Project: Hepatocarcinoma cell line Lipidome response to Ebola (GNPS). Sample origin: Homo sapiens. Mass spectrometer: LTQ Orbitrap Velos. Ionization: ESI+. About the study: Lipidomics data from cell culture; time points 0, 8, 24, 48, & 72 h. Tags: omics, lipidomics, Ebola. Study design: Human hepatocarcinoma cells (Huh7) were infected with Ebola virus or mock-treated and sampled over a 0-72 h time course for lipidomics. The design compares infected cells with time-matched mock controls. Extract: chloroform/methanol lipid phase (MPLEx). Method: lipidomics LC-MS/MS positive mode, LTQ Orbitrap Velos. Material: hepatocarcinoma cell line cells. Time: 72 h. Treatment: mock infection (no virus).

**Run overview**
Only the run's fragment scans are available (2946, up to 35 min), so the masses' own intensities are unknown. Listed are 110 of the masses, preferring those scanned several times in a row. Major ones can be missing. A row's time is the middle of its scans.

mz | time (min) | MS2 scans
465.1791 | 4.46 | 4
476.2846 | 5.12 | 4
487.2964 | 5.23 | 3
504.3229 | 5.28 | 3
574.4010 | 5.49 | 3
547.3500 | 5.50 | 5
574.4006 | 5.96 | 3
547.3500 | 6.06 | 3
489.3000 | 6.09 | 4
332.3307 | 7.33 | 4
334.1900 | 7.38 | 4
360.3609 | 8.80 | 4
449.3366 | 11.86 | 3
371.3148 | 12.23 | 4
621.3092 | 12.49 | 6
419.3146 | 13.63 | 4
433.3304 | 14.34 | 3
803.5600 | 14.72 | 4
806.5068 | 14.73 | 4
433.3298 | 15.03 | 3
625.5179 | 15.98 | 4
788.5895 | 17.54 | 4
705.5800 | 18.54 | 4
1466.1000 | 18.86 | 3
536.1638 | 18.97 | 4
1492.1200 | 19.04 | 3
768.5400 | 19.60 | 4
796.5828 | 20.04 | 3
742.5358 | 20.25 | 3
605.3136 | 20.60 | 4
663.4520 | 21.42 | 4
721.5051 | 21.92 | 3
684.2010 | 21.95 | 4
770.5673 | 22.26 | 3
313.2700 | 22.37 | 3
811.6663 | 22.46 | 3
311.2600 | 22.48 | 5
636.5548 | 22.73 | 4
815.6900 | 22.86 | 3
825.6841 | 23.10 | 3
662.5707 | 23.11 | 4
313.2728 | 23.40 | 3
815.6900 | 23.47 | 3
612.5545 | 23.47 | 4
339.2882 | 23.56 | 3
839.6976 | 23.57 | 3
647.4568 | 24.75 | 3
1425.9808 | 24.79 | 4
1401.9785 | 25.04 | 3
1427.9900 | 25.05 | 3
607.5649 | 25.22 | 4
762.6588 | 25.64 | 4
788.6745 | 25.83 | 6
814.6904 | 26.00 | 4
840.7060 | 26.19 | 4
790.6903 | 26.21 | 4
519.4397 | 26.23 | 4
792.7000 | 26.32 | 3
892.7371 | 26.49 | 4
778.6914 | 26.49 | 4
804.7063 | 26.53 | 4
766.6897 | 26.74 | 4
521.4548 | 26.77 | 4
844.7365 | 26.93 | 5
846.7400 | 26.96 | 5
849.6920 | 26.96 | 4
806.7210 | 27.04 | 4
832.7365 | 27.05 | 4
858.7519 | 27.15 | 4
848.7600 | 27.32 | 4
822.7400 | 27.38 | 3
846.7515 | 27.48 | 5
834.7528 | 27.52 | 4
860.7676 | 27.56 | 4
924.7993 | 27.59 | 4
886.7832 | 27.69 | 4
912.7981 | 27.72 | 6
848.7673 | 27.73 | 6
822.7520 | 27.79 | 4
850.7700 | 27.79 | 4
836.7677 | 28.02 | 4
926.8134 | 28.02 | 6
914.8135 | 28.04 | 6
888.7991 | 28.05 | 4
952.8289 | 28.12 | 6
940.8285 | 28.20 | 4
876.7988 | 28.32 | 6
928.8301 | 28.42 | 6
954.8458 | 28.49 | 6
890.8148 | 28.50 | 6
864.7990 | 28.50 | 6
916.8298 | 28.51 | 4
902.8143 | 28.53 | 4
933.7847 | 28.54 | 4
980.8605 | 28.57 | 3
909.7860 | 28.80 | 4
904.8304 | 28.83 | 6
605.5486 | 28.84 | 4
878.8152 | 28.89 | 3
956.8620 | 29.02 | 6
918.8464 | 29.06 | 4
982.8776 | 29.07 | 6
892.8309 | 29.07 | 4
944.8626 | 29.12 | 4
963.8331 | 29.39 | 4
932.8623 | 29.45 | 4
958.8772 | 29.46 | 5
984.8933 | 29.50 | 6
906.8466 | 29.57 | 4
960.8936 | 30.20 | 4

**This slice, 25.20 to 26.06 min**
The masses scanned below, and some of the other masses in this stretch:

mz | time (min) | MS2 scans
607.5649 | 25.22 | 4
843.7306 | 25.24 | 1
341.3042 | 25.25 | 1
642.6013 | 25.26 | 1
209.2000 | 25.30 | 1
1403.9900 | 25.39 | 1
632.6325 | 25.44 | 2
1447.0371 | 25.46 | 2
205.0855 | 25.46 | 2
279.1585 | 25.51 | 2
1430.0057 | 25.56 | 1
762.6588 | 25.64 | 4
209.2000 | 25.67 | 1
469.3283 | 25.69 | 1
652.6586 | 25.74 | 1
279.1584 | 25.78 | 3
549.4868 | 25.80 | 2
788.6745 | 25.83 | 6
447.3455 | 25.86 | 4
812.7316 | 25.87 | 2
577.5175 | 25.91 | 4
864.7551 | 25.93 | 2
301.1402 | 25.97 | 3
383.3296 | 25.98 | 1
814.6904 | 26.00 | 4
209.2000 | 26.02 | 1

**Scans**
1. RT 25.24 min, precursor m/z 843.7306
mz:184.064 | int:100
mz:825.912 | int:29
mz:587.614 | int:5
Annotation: Tentative composition C49H100N2O6P+. This scan alone may not settle the call.

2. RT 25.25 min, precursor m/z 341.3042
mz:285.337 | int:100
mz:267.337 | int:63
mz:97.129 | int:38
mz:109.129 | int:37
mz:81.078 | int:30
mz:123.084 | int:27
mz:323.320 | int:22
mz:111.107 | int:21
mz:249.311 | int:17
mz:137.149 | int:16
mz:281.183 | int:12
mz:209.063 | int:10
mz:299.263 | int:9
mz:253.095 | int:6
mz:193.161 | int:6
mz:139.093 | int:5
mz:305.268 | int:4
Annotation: Tentative composition C21H41O3+. This scan alone may not settle the call. Much of the strong signal is not assigned to this ion.

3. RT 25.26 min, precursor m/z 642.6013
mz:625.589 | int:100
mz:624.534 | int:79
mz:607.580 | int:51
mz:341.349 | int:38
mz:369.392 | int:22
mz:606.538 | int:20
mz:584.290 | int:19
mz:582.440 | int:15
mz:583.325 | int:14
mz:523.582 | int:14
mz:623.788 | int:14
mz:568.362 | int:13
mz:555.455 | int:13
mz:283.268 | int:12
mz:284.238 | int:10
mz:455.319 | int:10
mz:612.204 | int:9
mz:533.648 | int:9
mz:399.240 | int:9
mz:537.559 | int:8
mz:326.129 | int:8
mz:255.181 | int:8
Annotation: Tentative composition C39H80NO5+.

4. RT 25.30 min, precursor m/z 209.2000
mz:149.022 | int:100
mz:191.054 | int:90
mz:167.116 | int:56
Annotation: Tentative composition C13H25N2+. This scan alone may not settle the call. Much of the strong signal is not assigned to this ion.

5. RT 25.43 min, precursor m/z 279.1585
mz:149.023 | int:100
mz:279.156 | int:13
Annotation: C16H23O4+; most likely C16H22O4 as [M+H]+. No structure assigned. Class: Benzene and substituted derivatives.
Possible structures for C16H22O4 [M+H]+ (probability):
  Dibutyl phthalate, CCCCOC(=O)c1ccccc1C(=O)OCCCC (0.29)
  Diisobutyl phthalate, CC(C)COC(=O)c1ccccc1C(=O)OCC(C)C (0.08)
  Octyl hydrogen phthalate, CCCCCCCCOC(=O)c1ccccc1C(=O)O (0.07)
  not listed (0.56)
Assigned peaks:
  279.156 C16H23O4+ (precursor)
  149.023 C8H5O3+

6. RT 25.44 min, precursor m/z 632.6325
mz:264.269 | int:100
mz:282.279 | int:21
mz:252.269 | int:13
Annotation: Fragments are those of a ceramide. Mass fits Cer 18:1;O2/24:0, C42H83NO3, as [M+H-H2O]+. Double-bond positions are not determined.
Assigned peaks:
  282.279 C18H36NO+
  264.269 C18H34N+
  252.269 C17H34N+

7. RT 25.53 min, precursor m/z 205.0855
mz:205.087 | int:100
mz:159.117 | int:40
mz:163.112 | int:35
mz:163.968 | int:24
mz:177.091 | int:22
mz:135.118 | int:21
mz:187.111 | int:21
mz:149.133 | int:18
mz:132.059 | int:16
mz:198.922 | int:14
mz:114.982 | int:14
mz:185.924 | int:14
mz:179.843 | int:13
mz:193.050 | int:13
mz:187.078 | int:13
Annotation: Tentative composition C12H13O3+. This scan alone may not settle the call.

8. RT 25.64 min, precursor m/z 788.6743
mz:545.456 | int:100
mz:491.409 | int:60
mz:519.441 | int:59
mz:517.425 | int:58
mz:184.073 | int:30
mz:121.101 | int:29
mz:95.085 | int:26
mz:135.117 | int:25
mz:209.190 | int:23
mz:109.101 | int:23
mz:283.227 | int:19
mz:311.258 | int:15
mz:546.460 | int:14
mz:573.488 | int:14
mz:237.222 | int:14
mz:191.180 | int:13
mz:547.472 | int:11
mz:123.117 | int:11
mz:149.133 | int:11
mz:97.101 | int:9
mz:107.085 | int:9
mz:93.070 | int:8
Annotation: [M+NH4]+ of TG 46:4, C49H86O6 (rule-based lipid annotation).
Assigned peaks:
  573.488 C37H65O4+
  547.472 C35H63O4+
  545.456 C35H61O4+
  519.441 C33H59O4+
  517.425 C33H57O4+
  491.409 C31H55O4+
  311.258 C19H35O3+
  283.227 C17H31O3+
  237.222 C16H29O+
  209.190 C14H25O+
  191.180 C14H23+
  149.133 C11H17+
  135.117 C10H15+
  123.117 C9H15+
  121.101 C9H13+
  109.101 C8H13+
  107.085 C8H11+
  97.101 C7H13+
  95.085 C7H11+
  93.070 C7H9+

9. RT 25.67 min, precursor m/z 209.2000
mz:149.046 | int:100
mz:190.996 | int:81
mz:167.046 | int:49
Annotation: Tentative composition C13H25N2+. This scan alone may not settle the call. Much of the strong signal is not assigned to this ion.

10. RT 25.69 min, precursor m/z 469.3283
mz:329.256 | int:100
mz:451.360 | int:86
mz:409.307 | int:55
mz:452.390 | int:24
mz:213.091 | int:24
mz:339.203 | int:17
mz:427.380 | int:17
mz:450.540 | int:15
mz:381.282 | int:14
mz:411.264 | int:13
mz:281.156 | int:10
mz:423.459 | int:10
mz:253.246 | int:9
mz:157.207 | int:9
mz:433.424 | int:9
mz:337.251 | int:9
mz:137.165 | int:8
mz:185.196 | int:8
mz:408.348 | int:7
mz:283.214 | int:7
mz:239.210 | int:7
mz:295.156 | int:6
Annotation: Tentative composition C28H46NaO4+. This ion alone may not settle the call.

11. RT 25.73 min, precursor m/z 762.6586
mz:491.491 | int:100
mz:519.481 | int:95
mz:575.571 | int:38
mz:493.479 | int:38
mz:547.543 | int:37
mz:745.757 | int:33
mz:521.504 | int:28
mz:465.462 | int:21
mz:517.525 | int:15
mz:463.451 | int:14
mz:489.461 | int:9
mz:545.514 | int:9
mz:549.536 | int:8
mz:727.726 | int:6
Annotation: Composition C47H88NO6+; not identified further. This scan alone may not settle the call.

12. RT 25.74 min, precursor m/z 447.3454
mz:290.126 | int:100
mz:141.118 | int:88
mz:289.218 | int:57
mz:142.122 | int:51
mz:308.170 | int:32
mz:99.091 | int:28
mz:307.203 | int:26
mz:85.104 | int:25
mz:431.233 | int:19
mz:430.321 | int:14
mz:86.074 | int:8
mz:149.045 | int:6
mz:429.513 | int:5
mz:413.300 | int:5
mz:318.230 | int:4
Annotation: Tentative composition C28H47O4+. This scan alone may not settle the call. Much of the strong signal is not assigned to this ion.

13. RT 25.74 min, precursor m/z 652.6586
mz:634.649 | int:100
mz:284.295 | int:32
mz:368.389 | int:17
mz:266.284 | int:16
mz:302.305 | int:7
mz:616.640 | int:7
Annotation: Cer 42:0;O2, C42H85NO3, [M+H]+ (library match). Belongs to ceramide.
Assigned peaks:
  634.649 C42H84NO2+ (H2O lost)
  616.640 C42H82NO+ (2 H2O lost)
  368.389 C24H50NO+
  302.305 C18H40NO2+
  284.295 C18H38NO+
  266.284 C18H36N+

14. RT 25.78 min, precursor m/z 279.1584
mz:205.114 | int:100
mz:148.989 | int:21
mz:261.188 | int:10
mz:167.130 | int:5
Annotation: Composition C16H23O4+; not identified further. This scan alone may not settle the call. Much of the strong signal is not assigned to this ion.

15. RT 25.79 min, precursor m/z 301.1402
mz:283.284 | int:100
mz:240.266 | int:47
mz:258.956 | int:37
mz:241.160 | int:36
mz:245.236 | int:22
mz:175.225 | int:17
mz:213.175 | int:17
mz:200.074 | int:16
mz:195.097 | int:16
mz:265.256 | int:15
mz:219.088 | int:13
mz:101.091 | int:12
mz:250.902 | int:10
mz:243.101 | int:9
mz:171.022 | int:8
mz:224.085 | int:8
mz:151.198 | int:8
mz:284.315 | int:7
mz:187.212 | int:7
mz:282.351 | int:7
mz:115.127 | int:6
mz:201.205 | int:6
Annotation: Tentative composition C16H22NaO4+. This scan alone may not settle the call. Much of the strong signal is not assigned to this ion.

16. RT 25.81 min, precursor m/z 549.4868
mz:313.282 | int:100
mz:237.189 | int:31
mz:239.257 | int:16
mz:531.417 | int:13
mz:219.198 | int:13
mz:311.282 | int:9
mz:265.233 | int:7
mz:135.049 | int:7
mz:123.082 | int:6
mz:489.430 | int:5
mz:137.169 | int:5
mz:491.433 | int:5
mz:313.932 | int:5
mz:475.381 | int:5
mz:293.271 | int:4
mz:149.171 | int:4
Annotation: Composition C35H65O4+; not identified further. This scan alone may not settle the call. Much of the strong signal is not assigned to this ion.

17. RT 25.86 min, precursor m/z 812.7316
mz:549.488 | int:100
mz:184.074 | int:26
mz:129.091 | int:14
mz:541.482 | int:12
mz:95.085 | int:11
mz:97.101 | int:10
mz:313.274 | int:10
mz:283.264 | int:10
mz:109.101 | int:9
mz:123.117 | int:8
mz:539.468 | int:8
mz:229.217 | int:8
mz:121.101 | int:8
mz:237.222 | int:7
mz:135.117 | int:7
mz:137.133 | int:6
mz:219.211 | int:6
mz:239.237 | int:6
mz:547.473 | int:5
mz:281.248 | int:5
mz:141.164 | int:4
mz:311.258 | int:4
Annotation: Tentative composition C49H98NO7+. Much of the strong signal is not assigned to this ion.

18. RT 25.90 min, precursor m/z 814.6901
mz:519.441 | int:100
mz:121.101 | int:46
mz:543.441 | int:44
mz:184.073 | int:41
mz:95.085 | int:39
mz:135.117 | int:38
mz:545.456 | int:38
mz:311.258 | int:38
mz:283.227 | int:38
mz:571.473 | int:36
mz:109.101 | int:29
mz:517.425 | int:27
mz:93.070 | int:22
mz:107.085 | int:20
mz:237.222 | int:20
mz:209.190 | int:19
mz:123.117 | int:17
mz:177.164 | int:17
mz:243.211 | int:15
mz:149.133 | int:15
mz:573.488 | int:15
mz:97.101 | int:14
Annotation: Lipid: TG 48:5 (C51H88O6, [M+NH4]+). Only the total of carbons and double bonds is known.
Assigned peaks:
  573.488 C37H65O4+
  571.473 C37H63O4+
  545.456 C35H61O4+
  543.441 C35H59O4+
  519.441 C33H59O4+
  517.425 C33H57O4+
  311.258 C19H35O3+
  283.227 C17H31O3+
  243.211 C18H27+
  237.222 C16H29O+
  209.190 C14H25O+
  177.164 C13H21+
  149.133 C11H17+
  135.117 C10H15+
  123.117 C9H15+
  121.101 C9H13+
  109.101 C8H13+
  107.085 C8H11+
  97.101 C7H13+
  95.085 C7H11+
  93.070 C7H9+

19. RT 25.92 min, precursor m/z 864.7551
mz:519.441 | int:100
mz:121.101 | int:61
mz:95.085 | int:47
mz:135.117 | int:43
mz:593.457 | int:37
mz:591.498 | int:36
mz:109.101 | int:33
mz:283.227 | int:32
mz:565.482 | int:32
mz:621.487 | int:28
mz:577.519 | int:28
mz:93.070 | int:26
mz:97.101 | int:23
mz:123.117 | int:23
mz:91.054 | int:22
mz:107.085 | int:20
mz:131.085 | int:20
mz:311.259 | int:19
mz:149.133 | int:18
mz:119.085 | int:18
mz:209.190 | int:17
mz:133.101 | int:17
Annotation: By mass alone: 149.133 C11H17+, 135.117 C10H15+, 133.101 C10H13+, 131.085 C10H11+, 123.117 C9H15+, 121.101 C9H13+, 119.085 C9H11+, 109.101 C8H13+, 107.085 C8H11+, 97.101 C7H13+, 95.085 C7H11+, 93.070 C7H9+, 91.054 C7H7+. Often a marker: 91.054 (benzyl or tropylium); isomers are possible. No formula scored well. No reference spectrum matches.

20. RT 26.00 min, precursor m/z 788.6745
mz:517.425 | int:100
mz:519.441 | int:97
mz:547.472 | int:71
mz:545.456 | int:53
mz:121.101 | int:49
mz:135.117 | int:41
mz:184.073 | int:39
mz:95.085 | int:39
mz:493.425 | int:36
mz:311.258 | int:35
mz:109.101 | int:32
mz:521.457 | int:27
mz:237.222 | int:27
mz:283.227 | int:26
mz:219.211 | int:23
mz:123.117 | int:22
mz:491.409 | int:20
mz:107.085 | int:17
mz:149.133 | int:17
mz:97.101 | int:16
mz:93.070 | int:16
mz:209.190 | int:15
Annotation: Level 3: TG 46:4 | C49H86O6 | [M+NH4]+.
Assigned peaks:
  547.472 C35H63O4+
  545.456 C35H61O4+
  521.457 C33H61O4+
  519.441 C33H59O4+
  517.425 C33H57O4+
  493.425 C31H57O4+
  491.409 C31H55O4+
  311.258 C19H35O3+
  283.227 C17H31O3+
  237.222 C16H29O+
  219.211 C16H27+
  209.190 C14H25O+
  149.133 C11H17+
  135.117 C10H15+
  123.117 C9H15+
  121.101 C9H13+
  109.101 C8H13+
  107.085 C8H11+
  97.101 C7H13+
  95.085 C7H11+
  93.070 C7H9+

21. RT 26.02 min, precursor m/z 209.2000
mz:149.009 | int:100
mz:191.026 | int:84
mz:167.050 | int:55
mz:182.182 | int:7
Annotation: Reads as siloxane background ion. This scan alone may not settle the call.

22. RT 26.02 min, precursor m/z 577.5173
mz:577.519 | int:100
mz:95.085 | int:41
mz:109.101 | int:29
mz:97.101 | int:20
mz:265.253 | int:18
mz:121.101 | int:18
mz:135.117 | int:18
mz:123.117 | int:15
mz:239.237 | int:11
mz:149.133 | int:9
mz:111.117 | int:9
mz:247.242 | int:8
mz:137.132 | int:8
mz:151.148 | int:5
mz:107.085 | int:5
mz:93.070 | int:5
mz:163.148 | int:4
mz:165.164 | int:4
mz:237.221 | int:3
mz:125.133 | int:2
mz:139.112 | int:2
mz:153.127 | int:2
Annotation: Composition C37H69O4+; not identified further.
Assigned peaks:
  577.519 C37H69O4+ (precursor)
  265.253 C18H33O+
  247.242 C18H31+
  239.237 C16H31O+
  237.221 C16H29O+
  165.164 C12H21+
  163.148 C12H19+
  153.127 C10H17O+
  151.148 C11H19+
  149.133 C11H17+
  139.112 C9H15O+
  137.132 C10H17+
  135.117 C10H15+
  125.133 C9H17+
  123.117 C9H15+
  121.101 C9H13+
  111.117 C8H15+
  109.101 C8H13+
  107.085 C8H11+
  97.101 C7H13+
  95.085 C7H11+
  93.070 C7H9+

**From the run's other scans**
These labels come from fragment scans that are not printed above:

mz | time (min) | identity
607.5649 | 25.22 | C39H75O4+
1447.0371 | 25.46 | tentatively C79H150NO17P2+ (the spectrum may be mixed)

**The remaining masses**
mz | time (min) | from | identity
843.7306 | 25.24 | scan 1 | tentatively C49H100N2O6P+
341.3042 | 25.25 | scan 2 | tentatively C21H41O3+ (the spectrum may be mixed)
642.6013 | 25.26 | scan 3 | tentatively C39H80NO5+
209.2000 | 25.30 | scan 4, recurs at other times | tentatively C13H25N2+ (the spectrum may be mixed) (perhaps background, or a peak's tail)
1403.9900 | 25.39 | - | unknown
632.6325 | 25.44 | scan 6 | Cer 18:1;O2/24:0, C42H83NO3 [M+H-H2O]+
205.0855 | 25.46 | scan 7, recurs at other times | tentatively C12H13O3+ (perhaps background, or a peak's tail)
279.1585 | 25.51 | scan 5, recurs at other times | probably C16H22O4 [M+H]+ (perhaps background, or a peak's tail)
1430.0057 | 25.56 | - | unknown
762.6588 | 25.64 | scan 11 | probably C47H88NO6+
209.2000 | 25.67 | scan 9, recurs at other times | tentatively C13H25N2+ (the spectrum may be mixed) (perhaps background, or a peak's tail)
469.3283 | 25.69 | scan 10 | tentatively C28H46NaO4+
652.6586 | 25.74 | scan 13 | putatively Cer 42:0;O2, C42H85NO3 [M+H]+
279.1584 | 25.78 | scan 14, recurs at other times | probably C16H23O4+ (the spectrum may be mixed) (perhaps background, or a peak's tail)
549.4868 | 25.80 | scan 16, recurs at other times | probably C35H65O4+ (the spectrum may be mixed) (perhaps background, or a peak's tail)
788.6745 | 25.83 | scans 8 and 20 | TG 46:4, C49H86O6 [M+NH4]+
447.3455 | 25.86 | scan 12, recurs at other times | tentatively C28H47O4+ (the spectrum may be mixed) (perhaps background, or a peak's tail)
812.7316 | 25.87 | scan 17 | tentatively C49H98NO7+ (the spectrum may be mixed)
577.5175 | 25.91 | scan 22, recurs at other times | C37H69O4+ (perhaps background, or a peak's tail)
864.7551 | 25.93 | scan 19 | unknown
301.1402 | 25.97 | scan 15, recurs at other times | tentatively C16H22NaO4+ (the spectrum may be mixed) (perhaps background, or a peak's tail)
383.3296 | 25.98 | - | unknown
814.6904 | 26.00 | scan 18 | TG 48:5, C51H88O6 [M+NH4]+
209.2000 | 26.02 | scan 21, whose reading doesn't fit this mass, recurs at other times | unknown (perhaps background, or a peak's tail)